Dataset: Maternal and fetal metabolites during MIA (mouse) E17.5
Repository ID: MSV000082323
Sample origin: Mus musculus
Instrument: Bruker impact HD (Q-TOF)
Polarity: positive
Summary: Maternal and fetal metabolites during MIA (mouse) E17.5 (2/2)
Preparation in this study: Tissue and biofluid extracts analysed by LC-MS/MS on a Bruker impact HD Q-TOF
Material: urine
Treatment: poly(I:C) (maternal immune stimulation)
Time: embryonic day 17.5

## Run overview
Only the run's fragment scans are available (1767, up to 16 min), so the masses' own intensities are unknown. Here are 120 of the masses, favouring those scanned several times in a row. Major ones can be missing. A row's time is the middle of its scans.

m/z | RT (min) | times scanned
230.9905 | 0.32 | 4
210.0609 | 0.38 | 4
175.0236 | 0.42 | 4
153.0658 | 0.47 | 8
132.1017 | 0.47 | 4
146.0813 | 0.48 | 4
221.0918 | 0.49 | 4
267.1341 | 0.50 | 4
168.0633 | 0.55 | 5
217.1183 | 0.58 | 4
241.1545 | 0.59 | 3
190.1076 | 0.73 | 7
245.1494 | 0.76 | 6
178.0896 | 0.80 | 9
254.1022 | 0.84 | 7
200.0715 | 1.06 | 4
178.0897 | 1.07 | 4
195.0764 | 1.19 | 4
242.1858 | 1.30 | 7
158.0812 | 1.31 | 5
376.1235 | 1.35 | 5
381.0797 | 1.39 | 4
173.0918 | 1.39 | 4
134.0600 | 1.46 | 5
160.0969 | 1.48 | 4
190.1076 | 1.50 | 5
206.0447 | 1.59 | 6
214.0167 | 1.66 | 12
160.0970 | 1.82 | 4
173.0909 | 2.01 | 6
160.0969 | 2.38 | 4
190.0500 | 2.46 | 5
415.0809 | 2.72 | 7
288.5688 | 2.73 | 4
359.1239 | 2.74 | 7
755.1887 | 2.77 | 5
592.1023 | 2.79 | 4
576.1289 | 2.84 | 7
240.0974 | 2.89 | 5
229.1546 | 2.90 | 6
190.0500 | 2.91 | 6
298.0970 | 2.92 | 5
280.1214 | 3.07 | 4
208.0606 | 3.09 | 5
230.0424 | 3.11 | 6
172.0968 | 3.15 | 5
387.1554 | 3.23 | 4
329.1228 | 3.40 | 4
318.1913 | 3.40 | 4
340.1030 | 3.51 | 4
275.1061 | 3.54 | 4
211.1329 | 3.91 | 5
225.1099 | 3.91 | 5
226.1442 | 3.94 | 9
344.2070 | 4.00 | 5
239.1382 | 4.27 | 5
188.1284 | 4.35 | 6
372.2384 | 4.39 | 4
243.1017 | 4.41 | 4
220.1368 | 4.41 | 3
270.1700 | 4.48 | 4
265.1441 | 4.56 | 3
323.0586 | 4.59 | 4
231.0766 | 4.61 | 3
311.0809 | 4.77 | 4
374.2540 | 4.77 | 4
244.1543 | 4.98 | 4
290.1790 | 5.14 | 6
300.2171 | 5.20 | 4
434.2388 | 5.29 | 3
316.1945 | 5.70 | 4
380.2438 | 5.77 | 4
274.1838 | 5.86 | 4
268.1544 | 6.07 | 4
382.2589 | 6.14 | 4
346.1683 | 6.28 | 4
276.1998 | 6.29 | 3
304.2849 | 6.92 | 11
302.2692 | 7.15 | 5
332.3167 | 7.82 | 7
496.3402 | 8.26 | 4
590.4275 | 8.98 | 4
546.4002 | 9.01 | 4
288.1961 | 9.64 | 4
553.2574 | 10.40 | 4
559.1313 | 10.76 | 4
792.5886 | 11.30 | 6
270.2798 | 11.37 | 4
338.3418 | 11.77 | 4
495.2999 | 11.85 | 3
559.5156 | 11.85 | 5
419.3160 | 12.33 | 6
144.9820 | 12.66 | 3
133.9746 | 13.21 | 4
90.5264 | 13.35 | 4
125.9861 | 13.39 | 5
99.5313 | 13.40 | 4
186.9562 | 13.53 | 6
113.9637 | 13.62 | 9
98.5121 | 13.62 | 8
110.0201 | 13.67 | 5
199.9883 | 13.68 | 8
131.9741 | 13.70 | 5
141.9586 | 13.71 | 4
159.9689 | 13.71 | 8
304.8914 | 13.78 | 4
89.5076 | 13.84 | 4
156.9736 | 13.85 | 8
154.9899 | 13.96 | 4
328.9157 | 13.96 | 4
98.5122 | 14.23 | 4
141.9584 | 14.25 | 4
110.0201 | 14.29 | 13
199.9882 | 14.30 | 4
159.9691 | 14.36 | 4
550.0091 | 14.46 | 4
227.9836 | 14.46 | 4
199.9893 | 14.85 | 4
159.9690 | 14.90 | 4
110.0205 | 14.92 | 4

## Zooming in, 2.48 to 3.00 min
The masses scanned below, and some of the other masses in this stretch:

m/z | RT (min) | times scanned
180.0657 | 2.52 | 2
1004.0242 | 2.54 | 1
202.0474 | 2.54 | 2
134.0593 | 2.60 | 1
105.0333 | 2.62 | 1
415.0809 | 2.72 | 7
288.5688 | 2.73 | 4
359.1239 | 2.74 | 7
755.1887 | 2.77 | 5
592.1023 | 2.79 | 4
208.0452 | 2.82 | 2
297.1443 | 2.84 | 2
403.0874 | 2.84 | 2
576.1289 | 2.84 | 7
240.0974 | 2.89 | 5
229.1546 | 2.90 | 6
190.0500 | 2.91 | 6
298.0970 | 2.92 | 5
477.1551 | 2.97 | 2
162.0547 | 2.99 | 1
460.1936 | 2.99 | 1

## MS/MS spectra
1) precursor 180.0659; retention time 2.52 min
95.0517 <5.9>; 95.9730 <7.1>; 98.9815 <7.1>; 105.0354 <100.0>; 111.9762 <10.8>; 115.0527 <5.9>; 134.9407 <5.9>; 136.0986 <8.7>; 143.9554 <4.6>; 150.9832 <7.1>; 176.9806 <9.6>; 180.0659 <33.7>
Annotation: Composition C9H10NO3+; not identified further. A better scan would help confirm this. Much of the strong signal is not assigned to this ion.

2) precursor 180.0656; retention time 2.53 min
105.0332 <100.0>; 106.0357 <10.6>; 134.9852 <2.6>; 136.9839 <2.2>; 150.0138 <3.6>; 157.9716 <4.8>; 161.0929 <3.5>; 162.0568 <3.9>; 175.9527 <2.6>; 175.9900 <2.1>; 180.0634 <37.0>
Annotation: Composition C9H10NO3+; not identified further. A better scan would help confirm this. (p = 0.96).
Fragment ions: 180.0634 C9H10NO3+ (precursor); 105.0332 C7H5O+ (C2H5NO2 lost)

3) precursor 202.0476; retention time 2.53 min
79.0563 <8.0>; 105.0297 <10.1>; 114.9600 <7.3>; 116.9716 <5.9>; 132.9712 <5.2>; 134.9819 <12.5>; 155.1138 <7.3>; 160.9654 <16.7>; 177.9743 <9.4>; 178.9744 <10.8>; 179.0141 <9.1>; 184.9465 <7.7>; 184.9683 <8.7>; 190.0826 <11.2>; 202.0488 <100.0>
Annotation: Composition C9H9NNaO3+; not identified further. Another ion of the same compound would help confirm this.

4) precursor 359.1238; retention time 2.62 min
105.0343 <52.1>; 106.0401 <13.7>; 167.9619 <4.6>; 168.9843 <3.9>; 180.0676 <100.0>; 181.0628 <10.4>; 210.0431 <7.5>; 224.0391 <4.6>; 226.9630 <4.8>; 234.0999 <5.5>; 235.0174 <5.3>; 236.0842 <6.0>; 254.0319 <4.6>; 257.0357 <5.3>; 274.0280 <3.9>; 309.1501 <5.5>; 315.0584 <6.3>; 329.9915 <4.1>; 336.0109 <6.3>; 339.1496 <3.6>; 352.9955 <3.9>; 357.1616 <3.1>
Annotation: Composition C18H19N2O6+; not identified further. (p = 0.99). Class: Benzene and substituted derivatives.
Fragment ions: 105.0343 C7H5O+

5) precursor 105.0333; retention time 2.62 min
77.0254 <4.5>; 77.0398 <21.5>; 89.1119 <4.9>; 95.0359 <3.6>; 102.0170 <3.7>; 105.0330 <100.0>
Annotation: Ion formula probably C7H5O+. Possibly formed in the source. (p = 0.72).
Fragment ions: 105.0330 C7H5O+ (precursor); 77.0398 C6H5+ (CO lost)

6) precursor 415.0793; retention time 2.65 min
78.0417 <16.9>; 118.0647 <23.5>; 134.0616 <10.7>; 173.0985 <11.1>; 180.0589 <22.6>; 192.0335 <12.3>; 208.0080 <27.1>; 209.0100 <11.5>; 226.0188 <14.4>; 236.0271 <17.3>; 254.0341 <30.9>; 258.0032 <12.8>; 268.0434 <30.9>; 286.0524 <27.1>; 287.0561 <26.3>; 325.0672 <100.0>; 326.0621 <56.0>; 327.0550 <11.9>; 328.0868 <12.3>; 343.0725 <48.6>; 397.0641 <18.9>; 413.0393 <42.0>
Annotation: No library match. Ranked ion formulas (unconfirmed): C16H19N2O9S+ 0.26.

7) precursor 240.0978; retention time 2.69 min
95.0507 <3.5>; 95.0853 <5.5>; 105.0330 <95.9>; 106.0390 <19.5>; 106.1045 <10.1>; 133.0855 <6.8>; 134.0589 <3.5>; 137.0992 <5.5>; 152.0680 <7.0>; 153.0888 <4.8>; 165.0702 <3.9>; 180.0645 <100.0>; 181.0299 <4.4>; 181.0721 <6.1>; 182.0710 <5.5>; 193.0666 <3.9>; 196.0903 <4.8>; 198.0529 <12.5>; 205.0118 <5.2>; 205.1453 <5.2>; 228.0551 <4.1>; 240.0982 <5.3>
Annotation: Ion formula probably C10H14N3O4+. (p = 0.58).
Fragment ions: 240.0982 C10H14N3O4+ (precursor); 180.0645 C9H10NO3+ (CH4N2O lost); 105.0330 C7H5O+; 95.0853 C7H11+
Candidates for C10H10N2O4 [M+NH4]+, with the chance of each: 0.13 NC(=O)OC(=O)CNC(=O)c1ccccc1 (in silico); 0.87 other

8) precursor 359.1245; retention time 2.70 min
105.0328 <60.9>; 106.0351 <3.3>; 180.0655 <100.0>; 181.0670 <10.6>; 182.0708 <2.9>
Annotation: Composition C18H19N2O6+; not identified further. (p = 0.99).
Fragment ions: 180.0655 C9H10NO3+; 105.0328 C7H5O+

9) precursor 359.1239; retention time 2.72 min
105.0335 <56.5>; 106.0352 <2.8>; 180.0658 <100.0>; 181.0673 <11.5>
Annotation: Composition C18H19N2O6+; not identified further. (p = 0.99).
Fragment ions: 180.0658 C9H10NO3+; 105.0335 C7H5O+

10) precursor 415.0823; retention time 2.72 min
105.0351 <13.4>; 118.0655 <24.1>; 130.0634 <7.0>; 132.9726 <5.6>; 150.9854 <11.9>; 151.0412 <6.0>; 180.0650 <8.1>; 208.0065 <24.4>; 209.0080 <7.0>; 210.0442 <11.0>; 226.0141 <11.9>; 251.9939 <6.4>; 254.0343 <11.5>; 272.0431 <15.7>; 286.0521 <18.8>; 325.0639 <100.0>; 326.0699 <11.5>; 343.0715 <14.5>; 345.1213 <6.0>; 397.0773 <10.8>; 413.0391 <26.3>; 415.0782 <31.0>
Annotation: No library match. No confident formula. By mass alone: 118.0655 C8H8N+.

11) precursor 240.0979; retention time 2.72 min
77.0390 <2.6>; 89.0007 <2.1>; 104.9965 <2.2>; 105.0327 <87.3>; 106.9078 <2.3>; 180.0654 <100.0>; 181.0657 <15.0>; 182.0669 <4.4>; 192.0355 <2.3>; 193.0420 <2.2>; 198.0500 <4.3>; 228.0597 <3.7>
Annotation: Ion formula probably C10H14N3O4+. (p = 0.58).
Fragment ions: 198.0500 C7H8N3O4+ (C3H6 lost); 180.0654 C9H10NO3+ (CH4N2O lost); 105.0327 C7H5O+
Candidates for C10H10N2O4 [M+NH4]+, with the chance of each: 0.13 NC(=O)OC(=O)CNC(=O)c1ccccc1 (in silico); 0.87 other

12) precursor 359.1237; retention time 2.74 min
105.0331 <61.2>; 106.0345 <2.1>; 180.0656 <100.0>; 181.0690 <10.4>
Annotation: Composition C18H19N2O6+; not identified further. (p = 0.99). Class: Benzene and substituted derivatives.
Fragment ions: 180.0656 C9H10NO3+; 105.0331 C7H5O+

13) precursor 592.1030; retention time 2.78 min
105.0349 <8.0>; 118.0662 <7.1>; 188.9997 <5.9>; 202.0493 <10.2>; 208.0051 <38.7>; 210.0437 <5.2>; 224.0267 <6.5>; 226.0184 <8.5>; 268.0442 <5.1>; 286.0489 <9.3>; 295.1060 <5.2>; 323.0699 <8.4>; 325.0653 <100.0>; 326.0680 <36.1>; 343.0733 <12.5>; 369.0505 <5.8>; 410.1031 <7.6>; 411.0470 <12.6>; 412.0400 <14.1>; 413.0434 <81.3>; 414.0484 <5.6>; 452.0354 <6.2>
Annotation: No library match. No confident formula. Precursor loses C6H12O6 to 412.0400. By mass alone: 118.0662 C8H8N+.

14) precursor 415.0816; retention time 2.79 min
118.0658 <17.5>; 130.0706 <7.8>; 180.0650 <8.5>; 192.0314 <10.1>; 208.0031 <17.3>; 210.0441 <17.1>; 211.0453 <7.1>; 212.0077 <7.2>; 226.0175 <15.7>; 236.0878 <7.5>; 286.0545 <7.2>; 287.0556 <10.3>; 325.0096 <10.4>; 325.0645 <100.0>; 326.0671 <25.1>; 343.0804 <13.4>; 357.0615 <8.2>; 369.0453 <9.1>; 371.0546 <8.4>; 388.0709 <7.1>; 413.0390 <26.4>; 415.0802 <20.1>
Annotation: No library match. Ranked ion formulas (unconfirmed): C16H19N2O9S+ 0.21. By mass alone: 118.0658 C8H8N+.

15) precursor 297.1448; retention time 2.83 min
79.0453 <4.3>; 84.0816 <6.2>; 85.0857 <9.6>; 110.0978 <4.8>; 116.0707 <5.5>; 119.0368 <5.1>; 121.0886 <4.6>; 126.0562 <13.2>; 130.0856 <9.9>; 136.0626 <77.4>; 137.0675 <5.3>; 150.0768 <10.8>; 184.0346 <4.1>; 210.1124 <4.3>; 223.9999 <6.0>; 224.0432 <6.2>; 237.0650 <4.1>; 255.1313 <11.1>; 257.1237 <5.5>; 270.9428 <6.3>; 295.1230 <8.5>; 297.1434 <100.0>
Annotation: Ion formula probably C14H21N2O5+. The call may need more than this one scan. (p = 0.52).
Fragment ions: 297.1434 C14H21N2O5+ (precursor); 210.1124 C11H16NO3+ (C3H5NO2 lost); 150.0768 C5H12NO4+; 130.0856 C6H12NO2+; 126.0562 C6H8NO2+; 116.0707 C5H10NO2+; 110.0978 C7H12N+; 84.0816 C5H10N+

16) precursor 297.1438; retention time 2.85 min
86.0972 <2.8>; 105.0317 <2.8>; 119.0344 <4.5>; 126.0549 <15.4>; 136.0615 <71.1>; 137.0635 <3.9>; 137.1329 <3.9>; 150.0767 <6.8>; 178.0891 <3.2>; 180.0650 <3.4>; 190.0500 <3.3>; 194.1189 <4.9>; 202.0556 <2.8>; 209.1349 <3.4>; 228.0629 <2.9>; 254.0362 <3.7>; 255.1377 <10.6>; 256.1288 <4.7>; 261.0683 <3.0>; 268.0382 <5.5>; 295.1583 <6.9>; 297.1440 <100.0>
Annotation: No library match. Ranked ion formulas (unconfirmed): C14H21N2O5+ 0.20. By mass alone: 137.1329 C10H17+.

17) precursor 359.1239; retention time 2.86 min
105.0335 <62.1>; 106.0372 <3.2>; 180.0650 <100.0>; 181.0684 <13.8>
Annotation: Composition C18H19N2O6+; not identified further. (p = 0.99). Class: Benzene and substituted derivatives.
Fragment ions: 180.0650 C9H10NO3+; 105.0335 C7H5O+

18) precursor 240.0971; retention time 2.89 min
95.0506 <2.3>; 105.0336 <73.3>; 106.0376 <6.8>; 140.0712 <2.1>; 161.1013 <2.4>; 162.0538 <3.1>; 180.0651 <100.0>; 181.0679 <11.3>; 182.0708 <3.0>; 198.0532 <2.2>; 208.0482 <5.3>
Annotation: Ion formula probably C10H14N3O4+. (p = 0.58).
Fragment ions: 180.0651 C9H10NO3+ (CH4N2O lost); 105.0336 C7H5O+
Candidates for C10H10N2O4 [M+NH4]+, with the chance of each: 0.13 NC(=O)OC(=O)CNC(=O)c1ccccc1 (in silico); 0.87 other

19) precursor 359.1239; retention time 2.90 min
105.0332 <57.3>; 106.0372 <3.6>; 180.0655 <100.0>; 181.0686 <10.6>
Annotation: Composition C18H19N2O6+; not identified further. (p = 0.99).
Fragment ions: 180.0655 C9H10NO3+; 105.0332 C7H5O+

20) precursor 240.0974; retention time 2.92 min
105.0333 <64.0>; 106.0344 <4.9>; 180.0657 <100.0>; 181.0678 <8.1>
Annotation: Ion formula probably C10H14N3O4+. (p = 0.58).
Fragment ions: 180.0657 C9H10NO3+ (CH4N2O lost); 105.0333 C7H5O+
Candidates for C10H10N2O4 [M+NH4]+, with the chance of each: 0.13 NC(=O)OC(=O)CNC(=O)c1ccccc1 (in silico); 0.87 other

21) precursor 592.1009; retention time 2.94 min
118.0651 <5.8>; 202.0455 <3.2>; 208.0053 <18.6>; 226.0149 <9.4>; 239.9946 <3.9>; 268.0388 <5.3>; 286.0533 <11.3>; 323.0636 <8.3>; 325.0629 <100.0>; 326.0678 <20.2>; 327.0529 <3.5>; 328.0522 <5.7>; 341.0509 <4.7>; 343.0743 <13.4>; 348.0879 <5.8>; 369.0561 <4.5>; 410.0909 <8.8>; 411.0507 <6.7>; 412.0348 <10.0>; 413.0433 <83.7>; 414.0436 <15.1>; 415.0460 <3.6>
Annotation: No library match. Ranked ion formulas (unconfirmed): C22H26NO16S+ 0.13. Precursor loses C6H12O6 to 412.0348. By mass alone: 118.0651 C8H8N+.

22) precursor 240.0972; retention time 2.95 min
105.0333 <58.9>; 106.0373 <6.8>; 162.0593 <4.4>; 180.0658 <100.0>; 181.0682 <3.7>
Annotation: Ion formula probably C10H14N3O4+. (p = 0.58).
Fragment ions: 180.0658 C9H10NO3+ (CH4N2O lost); 105.0333 C7H5O+
Candidates for C10H10N2O4 [M+NH4]+, with the chance of each: 0.13 NC(=O)OC(=O)CNC(=O)c1ccccc1 (in silico); 0.87 other

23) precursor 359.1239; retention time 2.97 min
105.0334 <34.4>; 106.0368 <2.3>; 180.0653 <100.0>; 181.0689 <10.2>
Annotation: Composition C18H19N2O6+; not identified further. (p = 0.99). Class: Benzene and substituted derivatives.
Fragment ions: 180.0653 C9H10NO3+; 105.0334 C7H5O+

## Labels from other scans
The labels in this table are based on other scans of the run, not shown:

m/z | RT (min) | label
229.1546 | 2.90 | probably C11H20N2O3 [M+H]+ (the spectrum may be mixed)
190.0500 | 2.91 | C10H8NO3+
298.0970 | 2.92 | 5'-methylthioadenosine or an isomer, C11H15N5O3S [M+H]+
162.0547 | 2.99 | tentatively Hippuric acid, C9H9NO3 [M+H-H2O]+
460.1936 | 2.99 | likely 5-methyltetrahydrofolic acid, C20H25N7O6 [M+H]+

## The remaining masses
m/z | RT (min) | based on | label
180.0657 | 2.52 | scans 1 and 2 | probably C9H10NO3+ (the spectrum may be mixed)
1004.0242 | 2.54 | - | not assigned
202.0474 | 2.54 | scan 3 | probably C9H9NNaO3+
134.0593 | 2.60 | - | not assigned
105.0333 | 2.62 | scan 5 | tentatively C7H5O+
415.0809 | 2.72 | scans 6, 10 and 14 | not assigned
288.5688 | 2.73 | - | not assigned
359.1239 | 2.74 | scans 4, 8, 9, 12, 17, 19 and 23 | C18H19N2O6+
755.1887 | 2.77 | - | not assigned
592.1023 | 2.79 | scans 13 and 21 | not assigned
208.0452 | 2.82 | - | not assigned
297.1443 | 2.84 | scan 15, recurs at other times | tentatively C14H21N2O5+ (perhaps background, or a peak's tail)
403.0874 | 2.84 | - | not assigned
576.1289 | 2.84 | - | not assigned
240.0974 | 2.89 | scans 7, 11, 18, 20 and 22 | tentatively C10H14N3O4+
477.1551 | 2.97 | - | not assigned